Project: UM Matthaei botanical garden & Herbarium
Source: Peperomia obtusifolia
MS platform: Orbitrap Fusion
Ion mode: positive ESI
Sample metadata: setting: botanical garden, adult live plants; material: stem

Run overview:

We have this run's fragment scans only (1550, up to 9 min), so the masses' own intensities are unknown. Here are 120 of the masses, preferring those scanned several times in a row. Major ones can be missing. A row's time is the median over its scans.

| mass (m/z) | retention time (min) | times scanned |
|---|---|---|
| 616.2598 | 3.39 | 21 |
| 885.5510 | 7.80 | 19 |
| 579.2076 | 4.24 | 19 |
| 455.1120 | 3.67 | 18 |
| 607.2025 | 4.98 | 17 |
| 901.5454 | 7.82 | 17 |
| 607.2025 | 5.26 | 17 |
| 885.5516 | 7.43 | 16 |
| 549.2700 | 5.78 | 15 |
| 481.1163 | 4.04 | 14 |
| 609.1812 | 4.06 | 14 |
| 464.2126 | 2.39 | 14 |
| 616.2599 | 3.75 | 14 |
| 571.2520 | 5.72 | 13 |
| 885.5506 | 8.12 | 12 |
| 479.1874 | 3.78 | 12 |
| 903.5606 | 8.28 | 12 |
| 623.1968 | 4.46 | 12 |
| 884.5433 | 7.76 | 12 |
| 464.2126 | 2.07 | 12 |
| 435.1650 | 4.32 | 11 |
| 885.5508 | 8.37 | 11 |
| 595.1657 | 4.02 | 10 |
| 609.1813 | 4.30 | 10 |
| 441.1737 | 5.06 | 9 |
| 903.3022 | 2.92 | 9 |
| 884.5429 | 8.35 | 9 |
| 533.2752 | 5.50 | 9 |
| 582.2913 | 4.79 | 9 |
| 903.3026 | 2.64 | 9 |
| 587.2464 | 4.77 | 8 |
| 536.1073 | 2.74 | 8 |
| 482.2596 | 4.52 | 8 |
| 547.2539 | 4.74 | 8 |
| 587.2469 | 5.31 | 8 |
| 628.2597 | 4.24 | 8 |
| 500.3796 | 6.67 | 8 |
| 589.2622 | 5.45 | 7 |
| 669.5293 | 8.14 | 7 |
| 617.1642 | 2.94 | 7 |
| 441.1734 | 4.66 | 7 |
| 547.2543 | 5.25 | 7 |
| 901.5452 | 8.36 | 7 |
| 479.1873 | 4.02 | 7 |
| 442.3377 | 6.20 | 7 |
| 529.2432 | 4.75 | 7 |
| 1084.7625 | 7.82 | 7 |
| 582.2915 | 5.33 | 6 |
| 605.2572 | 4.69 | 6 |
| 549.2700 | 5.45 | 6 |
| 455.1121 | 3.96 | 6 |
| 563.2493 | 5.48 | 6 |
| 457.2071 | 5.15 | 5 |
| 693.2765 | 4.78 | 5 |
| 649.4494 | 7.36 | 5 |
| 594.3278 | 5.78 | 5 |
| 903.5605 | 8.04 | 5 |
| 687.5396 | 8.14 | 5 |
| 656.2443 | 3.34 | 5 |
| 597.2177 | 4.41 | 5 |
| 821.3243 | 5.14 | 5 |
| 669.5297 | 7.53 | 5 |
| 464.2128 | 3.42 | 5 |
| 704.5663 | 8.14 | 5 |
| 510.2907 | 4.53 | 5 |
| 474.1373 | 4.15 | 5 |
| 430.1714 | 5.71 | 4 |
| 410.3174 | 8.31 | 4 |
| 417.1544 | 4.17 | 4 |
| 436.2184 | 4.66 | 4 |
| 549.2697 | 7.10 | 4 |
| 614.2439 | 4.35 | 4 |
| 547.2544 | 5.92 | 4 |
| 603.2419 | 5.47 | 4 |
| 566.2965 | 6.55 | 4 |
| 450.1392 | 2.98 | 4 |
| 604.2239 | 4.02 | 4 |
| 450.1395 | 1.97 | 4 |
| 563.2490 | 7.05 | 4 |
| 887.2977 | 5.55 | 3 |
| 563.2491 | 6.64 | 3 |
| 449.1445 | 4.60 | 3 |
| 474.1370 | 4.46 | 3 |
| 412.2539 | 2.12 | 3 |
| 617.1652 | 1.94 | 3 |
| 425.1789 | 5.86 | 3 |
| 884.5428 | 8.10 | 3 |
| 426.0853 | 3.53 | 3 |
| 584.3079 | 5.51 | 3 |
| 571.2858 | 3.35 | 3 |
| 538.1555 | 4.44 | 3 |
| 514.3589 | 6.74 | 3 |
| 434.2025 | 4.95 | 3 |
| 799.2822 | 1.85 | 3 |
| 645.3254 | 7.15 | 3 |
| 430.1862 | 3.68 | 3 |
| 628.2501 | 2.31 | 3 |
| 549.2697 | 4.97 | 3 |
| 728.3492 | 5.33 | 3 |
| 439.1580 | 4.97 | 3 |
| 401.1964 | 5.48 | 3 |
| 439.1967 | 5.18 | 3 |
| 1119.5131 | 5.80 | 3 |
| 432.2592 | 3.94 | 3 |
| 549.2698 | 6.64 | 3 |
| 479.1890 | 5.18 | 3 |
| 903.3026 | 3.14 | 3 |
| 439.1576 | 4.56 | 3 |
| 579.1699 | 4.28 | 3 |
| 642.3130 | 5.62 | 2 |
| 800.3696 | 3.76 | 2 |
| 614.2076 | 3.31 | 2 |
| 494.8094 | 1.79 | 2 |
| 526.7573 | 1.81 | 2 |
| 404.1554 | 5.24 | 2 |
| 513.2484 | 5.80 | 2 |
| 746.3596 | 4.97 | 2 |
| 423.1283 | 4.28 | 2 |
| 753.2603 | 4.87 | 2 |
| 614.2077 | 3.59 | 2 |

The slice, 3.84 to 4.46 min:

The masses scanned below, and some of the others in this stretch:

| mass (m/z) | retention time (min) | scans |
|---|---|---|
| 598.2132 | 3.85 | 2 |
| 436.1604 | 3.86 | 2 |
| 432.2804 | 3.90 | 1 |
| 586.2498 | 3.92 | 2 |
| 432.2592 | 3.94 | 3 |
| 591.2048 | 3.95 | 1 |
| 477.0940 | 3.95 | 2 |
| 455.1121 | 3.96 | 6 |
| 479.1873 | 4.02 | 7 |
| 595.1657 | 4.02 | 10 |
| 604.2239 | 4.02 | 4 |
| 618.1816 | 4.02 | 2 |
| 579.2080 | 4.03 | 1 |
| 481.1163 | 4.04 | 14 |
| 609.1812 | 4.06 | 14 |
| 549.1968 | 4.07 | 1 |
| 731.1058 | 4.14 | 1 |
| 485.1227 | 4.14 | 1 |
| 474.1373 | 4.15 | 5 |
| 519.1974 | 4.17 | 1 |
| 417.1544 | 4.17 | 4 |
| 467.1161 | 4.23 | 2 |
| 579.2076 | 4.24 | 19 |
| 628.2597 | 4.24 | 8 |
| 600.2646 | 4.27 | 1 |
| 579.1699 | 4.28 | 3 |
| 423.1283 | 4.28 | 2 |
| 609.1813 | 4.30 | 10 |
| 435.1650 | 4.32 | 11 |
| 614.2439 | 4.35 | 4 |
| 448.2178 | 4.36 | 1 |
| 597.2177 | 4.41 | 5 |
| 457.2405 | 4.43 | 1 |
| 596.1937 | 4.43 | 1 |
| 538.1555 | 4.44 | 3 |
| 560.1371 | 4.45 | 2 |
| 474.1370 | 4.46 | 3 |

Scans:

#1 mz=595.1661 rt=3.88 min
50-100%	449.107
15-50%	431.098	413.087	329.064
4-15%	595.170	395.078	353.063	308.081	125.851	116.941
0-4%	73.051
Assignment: The ion is C27H31O15+. A better scan would help confirm this. (p = 0.98).
Annotated peaks:
- 413.087: C21H17O9+
- 431.098: C21H19O10+
- 449.107: C21H21O11+
- 595.170: C27H31O15+ (precursor)

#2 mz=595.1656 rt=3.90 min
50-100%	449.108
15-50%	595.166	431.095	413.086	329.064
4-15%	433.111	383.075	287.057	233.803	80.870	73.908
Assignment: The ion is C27H31O15+. A better scan would help confirm this. (p = 0.97).
Annotated peaks:
- 287.057: C15H11O6+
- 329.064: C17H13O7+
- 383.075: C20H15O8+
- 413.086: C21H17O9+
- 433.111: C21H21O10+
- 449.108: C21H21O11+
- 595.166: C27H31O15+ (precursor)

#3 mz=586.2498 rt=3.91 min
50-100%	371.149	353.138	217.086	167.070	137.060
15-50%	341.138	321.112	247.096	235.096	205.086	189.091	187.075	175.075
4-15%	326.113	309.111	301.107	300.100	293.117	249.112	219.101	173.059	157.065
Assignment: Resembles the [M+NH4]+ spectrum of a known compound (COc1cc(C(O)C2COC(c3ccc(OC4OC(CO)C(O)C(O)C4O)c(OC)c3)C2CO)ccc1O, m/z 556.2389); the precursor differs by +CH2O. So [M+NH4]+ of C27H36O13. Treat the relationship as a lead only.
Annotated peaks:
- 137.060: C8H9O2+
- 157.065: C11H9O+
- 167.070: C9H11O3+
- 173.059: C11H9O2+
- 175.075: C11H11O2+
- 187.075: C12H11O2+
- 189.091: C12H13O2+
- 205.086: C12H13O3+
- 217.086: C13H13O3+
- 219.101: C13H15O3+
- 235.096: C13H15O4+
- 247.096: C14H15O4+
- 249.112: C14H17O4+
- 293.117: C19H17O3+
- 300.100: C17H16O5+•
- 301.107: C17H17O5+
- 309.111: C19H17O4+
- 321.112: C20H17O4+

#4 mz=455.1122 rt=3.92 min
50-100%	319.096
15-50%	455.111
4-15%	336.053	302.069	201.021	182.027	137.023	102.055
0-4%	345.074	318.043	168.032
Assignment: Ion formula probably C19H23N2O9S+. (p = 0.68).
Annotated peaks:
- 102.055: C4H8NO2+
- 137.023: C7H5O3+
- 182.027: C8H8NO2S+
- 201.021: C8H9O4S+
- 302.069: C12H16NO6S+
- 319.096: C12H19N2O6S+
- 336.053: C15H14NO6S+
- 455.111: C19H23N2O9S+ (precursor)

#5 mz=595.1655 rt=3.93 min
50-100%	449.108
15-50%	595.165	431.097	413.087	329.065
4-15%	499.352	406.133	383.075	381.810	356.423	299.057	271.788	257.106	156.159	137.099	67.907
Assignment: The ion is C27H31O15+. A better scan would help confirm this. (p = 0.98).
Annotated peaks:
- 299.057: C16H11O6+
- 329.065: C17H13O7+
- 383.075: C20H15O8+
- 413.087: C21H17O9+
- 431.097: C21H19O10+
- 449.108: C21H21O11+
- 595.165: C27H31O15+ (precursor)

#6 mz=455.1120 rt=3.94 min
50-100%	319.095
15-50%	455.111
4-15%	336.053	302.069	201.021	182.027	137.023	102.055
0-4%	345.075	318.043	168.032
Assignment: Ion formula probably C19H23N2O9S+. (p = 0.68).
Annotated peaks:
- 102.055: C4H8NO2+
- 137.023: C7H5O3+
- 182.027: C8H8NO2S+
- 201.021: C8H9O4S+
- 302.069: C12H16NO6S+
- 319.095: C12H19N2O6S+
- 336.053: C15H14NO6S+
- 455.111: C19H23N2O9S+ (precursor)

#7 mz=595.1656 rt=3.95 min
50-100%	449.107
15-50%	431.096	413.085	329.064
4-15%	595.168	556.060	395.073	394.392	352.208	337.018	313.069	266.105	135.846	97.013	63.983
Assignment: The ion is C27H31O15+. A better scan would help confirm this. (p = 0.98).
Annotated peaks:
- 337.018: C14H9O10+
- 413.085: C21H17O9+
- 431.096: C21H19O10+
- 449.107: C21H21O11+
- 595.168: C27H31O15+ (precursor)

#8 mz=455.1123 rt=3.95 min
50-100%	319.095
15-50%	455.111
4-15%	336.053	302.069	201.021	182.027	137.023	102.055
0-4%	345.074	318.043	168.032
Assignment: Ion formula probably C19H23N2O9S+. (p = 0.68).
Annotated peaks:
- 102.055: C4H8NO2+
- 137.023: C7H5O3+
- 182.027: C8H8NO2S+
- 201.021: C8H9O4S+
- 302.069: C12H16NO6S+
- 319.095: C12H19N2O6S+
- 336.053: C15H14NO6S+
- 455.111: C19H23N2O9S+ (precursor)

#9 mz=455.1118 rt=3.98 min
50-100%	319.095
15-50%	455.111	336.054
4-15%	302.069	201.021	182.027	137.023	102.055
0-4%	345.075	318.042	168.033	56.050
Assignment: Ion formula probably C19H23N2O9S+. (p = 0.68).
Annotated peaks:
- 102.055: C4H8NO2+
- 137.023: C7H5O3+
- 182.027: C8H8NO2S+
- 201.021: C8H9O4S+
- 302.069: C12H16NO6S+
- 319.095: C12H19N2O6S+
- 336.054: C15H14NO6S+
- 455.111: C19H23N2O9S+ (precursor)

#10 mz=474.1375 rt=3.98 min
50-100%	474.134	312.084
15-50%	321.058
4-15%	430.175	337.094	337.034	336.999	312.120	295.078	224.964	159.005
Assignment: Ranked ion formulas (unconfirmed): C21H25NNaO10+ 0.62. If right, neutral C21H25NO10, [M+Na]+. If C21H25NNaO10+: fragments: 337.094 C16H17O8+, 321.058 C13H14NaO8+, 312.120 C16H19NNaO4+, 312.084 C15H15NNaO5+, 295.078 C12H16NaO7+, 159.005 C7H4NaO3+. Mass differences fit C6H10O5 to 312.084.

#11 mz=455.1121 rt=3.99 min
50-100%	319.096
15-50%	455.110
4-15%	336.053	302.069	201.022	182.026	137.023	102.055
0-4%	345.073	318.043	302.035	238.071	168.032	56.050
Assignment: Ion formula probably C19H23N2O9S+. (p = 0.68).
Annotated peaks:
- 102.055: C4H8NO2+
- 137.023: C7H5O3+
- 182.026: C8H8NO2S+
- 201.022: C8H9O4S+
- 302.069: C12H16NO6S+
- 319.096: C12H19N2O6S+
- 336.053: C15H14NO6S+
- 455.110: C19H23N2O9S+ (precursor)

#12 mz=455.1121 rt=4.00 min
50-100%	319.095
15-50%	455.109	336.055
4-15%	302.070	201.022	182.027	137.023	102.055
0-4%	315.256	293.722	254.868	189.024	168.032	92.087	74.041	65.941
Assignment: Ion formula probably C19H23N2O9S+. (p = 0.68).
Annotated peaks:
- 102.055: C4H8NO2+
- 137.023: C7H5O3+
- 182.027: C8H8NO2S+
- 201.022: C8H9O4S+
- 302.070: C12H16NO6S+
- 319.095: C12H19N2O6S+
- 336.055: C15H14NO6S+
- 455.109: C19H23N2O9S+ (precursor)

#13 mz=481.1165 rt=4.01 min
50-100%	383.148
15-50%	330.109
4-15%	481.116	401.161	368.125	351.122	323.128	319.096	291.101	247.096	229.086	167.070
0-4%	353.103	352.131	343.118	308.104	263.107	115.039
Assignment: The ion is C22H25O10S+. (p = 0.96).
Annotated peaks:
- 167.070: C9H11O3+
- 229.086: C14H13O3+
- 247.096: C14H15O4+
- 291.101: C19H15O3+
- 319.096: C20H15O4+
- 323.128: C20H19O4+
- 330.109: C18H18O6+•
- 351.122: C21H19O5+
- 368.125: C21H20O6+•
- 383.148: C22H23O6+ loss of H2O4S
- 401.161: C22H25O7+ loss of SO3
- 481.116: C22H25O10S+ (precursor)

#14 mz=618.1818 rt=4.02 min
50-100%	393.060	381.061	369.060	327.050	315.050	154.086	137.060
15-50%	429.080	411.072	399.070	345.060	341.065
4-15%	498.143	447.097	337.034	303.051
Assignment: Ion formula probably C29H32NO14+. Another ion of the same compound would help confirm this. (p = 0.58).
Annotated peaks:
- 137.060: C8H9O2+
- 154.086: C8H12NO2+
- 303.051: C15H11O7+
- 315.050: C16H11O7+
- 327.050: C17H11O7+
- 341.065: C18H13O7+
- 345.060: C17H13O8+
- 369.060: C19H13O8+
- 381.061: C20H13O8+
- 393.060: C21H13O8+
- 399.070: C20H15O9+
- 411.072: C21H15O9+
- 429.080: C21H17O10+

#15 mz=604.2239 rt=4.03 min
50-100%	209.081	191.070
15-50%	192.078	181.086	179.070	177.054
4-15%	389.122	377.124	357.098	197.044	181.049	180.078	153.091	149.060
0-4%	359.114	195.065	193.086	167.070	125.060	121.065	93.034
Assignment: C26H38NO15+; most likely C26H34O15 as [M+NH4]+. No structure assigned. (p = 1.00).
Annotated peaks:
- 149.060: C9H9O2+
- 153.091: C9H13O2+
- 177.054: C10H9O3+
- 179.070: C10H11O3+
- 181.049: C9H9O4+
- 181.086: C10H13O3+
- 191.070: C11H11O3+
- 192.078: C11H12O3+•
- 197.044: C9H9O5+
- 209.081: C11H13O4+
- 377.124: C19H21O8+

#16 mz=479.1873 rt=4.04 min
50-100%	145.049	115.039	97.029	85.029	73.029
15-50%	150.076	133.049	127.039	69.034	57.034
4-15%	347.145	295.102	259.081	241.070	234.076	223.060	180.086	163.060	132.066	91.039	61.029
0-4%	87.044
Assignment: Level 2: Thalictricoside | C19H27NO12 | [M+NH4]+ | O=[N+]([O-])CCc1ccc(OC2OC(COC3OCC(O)C(O)C3O)C(O)C(O)C2O)cc1 Stereochemistry is not determined. Class: Organic oxygen compounds / Organooxygen compounds.
Annotated peaks:
- 57.034: C3H5O+
- 61.029: C2H5O2+
- 69.034: C4H5O+
- 73.029: C3H5O2+
- 85.029: C4H5O2+
- 87.044: C4H7O2+
- 91.039: C3H7O3+
- 97.029: C5H5O2+
- 115.039: C5H7O3+
- 127.039: C6H7O3+
- 132.066: C5H10NO3+
- 133.049: C5H9O4+
- 145.049: C6H9O4+
- 150.076: C5H12NO4+
- 163.060: C6H11O5+
- 180.086: C6H14NO5+
- 223.060: C11H11O5+
- 234.076: C12H12NO4+
- 241.070: C11H13O6+
- 259.081: C11H15O7+
- 295.102: C11H19O9+
- 347.145: C14H23N2O8+

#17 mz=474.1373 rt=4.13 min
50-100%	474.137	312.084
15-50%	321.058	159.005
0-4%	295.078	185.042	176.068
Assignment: C21H25NNaO10+; most likely C21H25NO10 as [M+Na]+. No structure assigned. (p = 0.98).
Annotated peaks:
- 159.005: C7H4NaO3+
- 176.068: C8H11NNaO2+
- 295.078: C12H16NaO7+
- 312.084: C15H15NNaO5+
- 321.058: C13H14NaO8+
- 474.137: C21H25NNaO10+ (precursor)
Chance of each structure for C21H25NO10 [M+Na]+:
- O=C(NCCc1ccc(O)c(O)c1)c1c(O)cccc1OC1OC(CO)C(O)C(O)C1O (in silico), p=16%
- other, p=84%

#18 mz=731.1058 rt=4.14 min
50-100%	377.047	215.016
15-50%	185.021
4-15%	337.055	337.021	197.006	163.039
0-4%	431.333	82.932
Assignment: Ranked ion formulas (unconfirmed): C30H28NaO20+ 0.34.

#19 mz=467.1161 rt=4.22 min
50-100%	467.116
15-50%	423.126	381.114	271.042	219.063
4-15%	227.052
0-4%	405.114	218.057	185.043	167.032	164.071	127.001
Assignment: C19H24NaO12+; most likely C19H24O12 as [M+Na]+. No structure assigned. (p = 0.96). Class: Organooxygen compounds.
Annotated peaks:
- 167.032: C6H8NaO4+
- 219.063: C10H12NaO4+
- 227.052: C8H12NaO6+
- 271.042: C9H12NaO8+
- 381.114: C16H22NaO9+ loss of C3H2O3
- 423.126: C18H24NaO10+ loss of CO2
- 467.116: C19H24NaO12+ (precursor)

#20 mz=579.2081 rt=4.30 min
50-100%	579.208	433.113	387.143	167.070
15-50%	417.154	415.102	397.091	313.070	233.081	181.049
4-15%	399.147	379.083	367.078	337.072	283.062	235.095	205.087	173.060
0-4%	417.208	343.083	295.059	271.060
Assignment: The ion is C28H35O13+. (p = 0.96).
Annotated peaks:
- 167.070: C9H11O3+
- 173.060: C11H9O2+
- 181.049: C9H9O4+
- 205.087: C12H13O3+
- 233.081: C13H13O4+
- 283.062: C16H11O5+
- 313.070: C17H13O6+
- 387.143: C21H23O7+
- 415.102: C21H19O9+
- 417.154: C22H25O8+
- 433.113: C21H21O10+
- 579.208: C28H35O13+ (precursor)

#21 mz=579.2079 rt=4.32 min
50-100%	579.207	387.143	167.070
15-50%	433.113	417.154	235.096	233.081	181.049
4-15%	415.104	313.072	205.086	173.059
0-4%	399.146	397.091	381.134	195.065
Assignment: The ion is C28H35O13+. (p = 1.00). Class: Lignan glycosides.
Annotated peaks:
- 167.070: C9H11O3+
- 173.059: C11H9O2+
- 181.049: C9H9O4+
- 205.086: C12H13O3+
- 233.081: C13H13O4+
- 235.096: C13H15O4+
- 313.072: C17H13O6+
- 387.143: C21H23O7+
- 415.104: C21H19O9+
- 417.154: C22H25O8+
- 433.113: C21H21O10+
- 579.207: C28H35O13+ (precursor)
Chance of each structure for C28H36O14 [M+H-H2O]+:
- COc1cc(C2OCC3(OC4OC(CO)C(O)C(O)C4O)C(c4cc(OC)c(O)c(OC)c4)OCC23)cc(OC)c1O, p=15%
- other, p=85%

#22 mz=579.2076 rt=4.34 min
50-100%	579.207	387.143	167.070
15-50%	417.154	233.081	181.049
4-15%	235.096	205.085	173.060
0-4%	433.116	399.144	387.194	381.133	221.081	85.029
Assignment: The ion is C28H35O13+. (p = 1.00). Class: Lignan glycosides.
Annotated peaks:
- 167.070: C9H11O3+
- 173.060: C11H9O2+
- 181.049: C9H9O4+
- 205.085: C12H13O3+
- 233.081: C13H13O4+
- 235.096: C13H15O4+
- 387.143: C21H23O7+
- 417.154: C22H25O8+
- 579.207: C28H35O13+ (precursor)
Chance of each structure for C28H36O14 [M+H-H2O]+:
- COc1cc(C2OCC3(OC4OC(CO)C(O)C(O)C4O)C(c4cc(OC)c(O)c(OC)c4)OCC23)cc(OC)c1O, p=15%
- other, p=85%

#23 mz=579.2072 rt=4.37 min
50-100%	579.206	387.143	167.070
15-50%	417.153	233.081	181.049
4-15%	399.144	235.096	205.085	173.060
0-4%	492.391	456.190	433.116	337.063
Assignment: The ion is C28H35O13+. (p = 1.00). Class: Lignan glycosides.
Annotated peaks:
- 167.070: C9H11O3+
- 173.060: C11H9O2+
- 181.049: C9H9O4+
- 205.085: C12H13O3+
- 233.081: C13H13O4+
- 235.096: C13H15O4+
- 387.143: C21H23O7+
- 399.144: C22H23O7+
- 417.153: C22H25O8+
- 579.206: C28H35O13+ (precursor)
Chance of each structure for C28H36O14 [M+H-H2O]+:
- COc1cc(C2OCC3(OC4OC(CO)C(O)C(O)C4O)C(c4cc(OC)c(O)c(OC)c4)OCC23)cc(OC)c1O, p=15%
- other, p=85%

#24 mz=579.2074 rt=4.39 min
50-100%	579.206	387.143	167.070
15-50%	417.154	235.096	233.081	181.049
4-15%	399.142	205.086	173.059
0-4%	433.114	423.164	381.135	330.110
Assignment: The ion is C28H35O13+. (p = 1.00). Class: Lignan glycosides.
Annotated peaks:
- 167.070: C9H11O3+
- 173.059: C11H9O2+
- 181.049: C9H9O4+
- 205.086: C12H13O3+
- 233.081: C13H13O4+
- 235.096: C13H15O4+
- 387.143: C21H23O7+
- 399.142: C22H23O7+
- 417.154: C22H25O8+
- 579.206: C28H35O13+ (precursor)

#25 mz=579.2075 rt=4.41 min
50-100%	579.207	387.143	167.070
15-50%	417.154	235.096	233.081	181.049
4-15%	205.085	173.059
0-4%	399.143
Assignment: The ion is C28H35O13+. (p = 1.00). Class: Lignan glycosides.
Annotated peaks:
- 167.070: C9H11O3+
- 173.059: C11H9O2+
- 181.049: C9H9O4+
- 205.085: C12H13O3+
- 233.081: C13H13O4+
- 235.096: C13H15O4+
- 387.143: C21H23O7+
- 417.154: C22H25O8+
- 579.207: C28H35O13+ (precursor)

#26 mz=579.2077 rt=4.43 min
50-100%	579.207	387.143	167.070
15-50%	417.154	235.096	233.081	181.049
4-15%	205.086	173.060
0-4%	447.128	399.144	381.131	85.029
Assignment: The ion is C28H35O13+. (p = 1.00). Class: Lignan glycosides.
Annotated peaks:
- 167.070: C9H11O3+
- 173.060: C11H9O2+
- 181.049: C9H9O4+
- 205.086: C12H13O3+
- 233.081: C13H13O4+
- 235.096: C13H15O4+
- 387.143: C21H23O7+
- 417.154: C22H25O8+
- 579.207: C28H35O13+ (precursor)

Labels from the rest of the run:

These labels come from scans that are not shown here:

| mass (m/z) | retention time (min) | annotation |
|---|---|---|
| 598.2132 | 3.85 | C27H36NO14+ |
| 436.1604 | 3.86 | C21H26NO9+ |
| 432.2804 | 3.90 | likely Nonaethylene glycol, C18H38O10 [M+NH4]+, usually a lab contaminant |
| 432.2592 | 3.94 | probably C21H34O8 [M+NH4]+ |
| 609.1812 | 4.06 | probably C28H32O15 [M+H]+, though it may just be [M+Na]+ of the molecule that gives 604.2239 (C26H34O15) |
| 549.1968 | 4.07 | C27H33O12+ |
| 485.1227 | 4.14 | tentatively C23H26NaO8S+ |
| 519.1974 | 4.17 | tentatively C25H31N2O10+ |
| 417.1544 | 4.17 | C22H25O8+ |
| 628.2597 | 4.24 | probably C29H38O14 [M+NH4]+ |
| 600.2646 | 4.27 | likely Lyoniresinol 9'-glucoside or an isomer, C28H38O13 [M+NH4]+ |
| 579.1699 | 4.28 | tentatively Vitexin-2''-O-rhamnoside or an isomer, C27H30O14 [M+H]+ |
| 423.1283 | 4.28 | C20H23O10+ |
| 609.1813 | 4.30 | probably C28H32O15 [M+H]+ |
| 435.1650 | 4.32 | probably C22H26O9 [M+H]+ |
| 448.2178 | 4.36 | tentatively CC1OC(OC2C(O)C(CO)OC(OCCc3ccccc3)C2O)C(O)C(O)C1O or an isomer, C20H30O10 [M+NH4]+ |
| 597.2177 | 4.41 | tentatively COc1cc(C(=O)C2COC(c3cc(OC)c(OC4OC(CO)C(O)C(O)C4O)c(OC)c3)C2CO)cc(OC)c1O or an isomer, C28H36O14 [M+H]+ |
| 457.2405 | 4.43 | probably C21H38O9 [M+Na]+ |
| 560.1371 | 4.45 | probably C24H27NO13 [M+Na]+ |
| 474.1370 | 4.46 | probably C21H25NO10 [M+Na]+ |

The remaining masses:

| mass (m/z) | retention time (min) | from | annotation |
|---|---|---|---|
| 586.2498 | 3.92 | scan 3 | probably C27H36O13 [M+NH4]+ |
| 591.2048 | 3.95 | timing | probably [M+Na]+ of the molecule that gives 586.2498 (C27H36O13) |
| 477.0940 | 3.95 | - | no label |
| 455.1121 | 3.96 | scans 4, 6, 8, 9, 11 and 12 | tentatively C19H23N2O9S+ |
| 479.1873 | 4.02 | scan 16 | putatively Thalictricoside or an isomer, C19H27NO12 [M+NH4]+ |
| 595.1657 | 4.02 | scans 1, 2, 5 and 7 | probably C27H31O15+ |
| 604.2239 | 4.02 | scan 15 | probably C26H34O15 [M+NH4]+ |
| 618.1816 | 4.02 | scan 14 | tentatively C29H32NO14+ |
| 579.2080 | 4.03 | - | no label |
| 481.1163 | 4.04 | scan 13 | C22H25O10S+ |
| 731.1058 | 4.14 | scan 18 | no label |
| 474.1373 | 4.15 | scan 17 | probably C21H25NO10 [M+Na]+ |
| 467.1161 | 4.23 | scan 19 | probably C19H24O12 [M+Na]+ |
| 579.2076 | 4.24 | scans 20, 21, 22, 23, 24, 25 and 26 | C28H35O13+ |
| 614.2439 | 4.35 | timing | probably [M+NH4]+ of the molecule that gives 597.2177 (C28H36O14) |
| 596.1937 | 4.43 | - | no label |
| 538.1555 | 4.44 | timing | probably [M+H]+ of the molecule that gives 560.1371 (C24H27NO13) |

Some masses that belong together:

- At 3.92 min, 2 masses probably come from one molecule, C27H36O13: 586.2498 [M+NH4]+ and 591.2048 [M+Na]+.
- At 4.41 min, 2 masses probably come from one molecule, tentatively COc1cc(C(=O)C2COC(c3cc(OC)c(OC4OC(CO)C(O)C(O)C4O)c(OC)c3)C2CO)cc(OC)c1O or an isomer (C28H36O14): 597.2177 [M+H]+ and 614.2439 [M+NH4]+.
- At 4.45 min, 2 masses probably come from one molecule, C24H27NO13: 560.1371 [M+Na]+ and 538.1555 [M+H]+.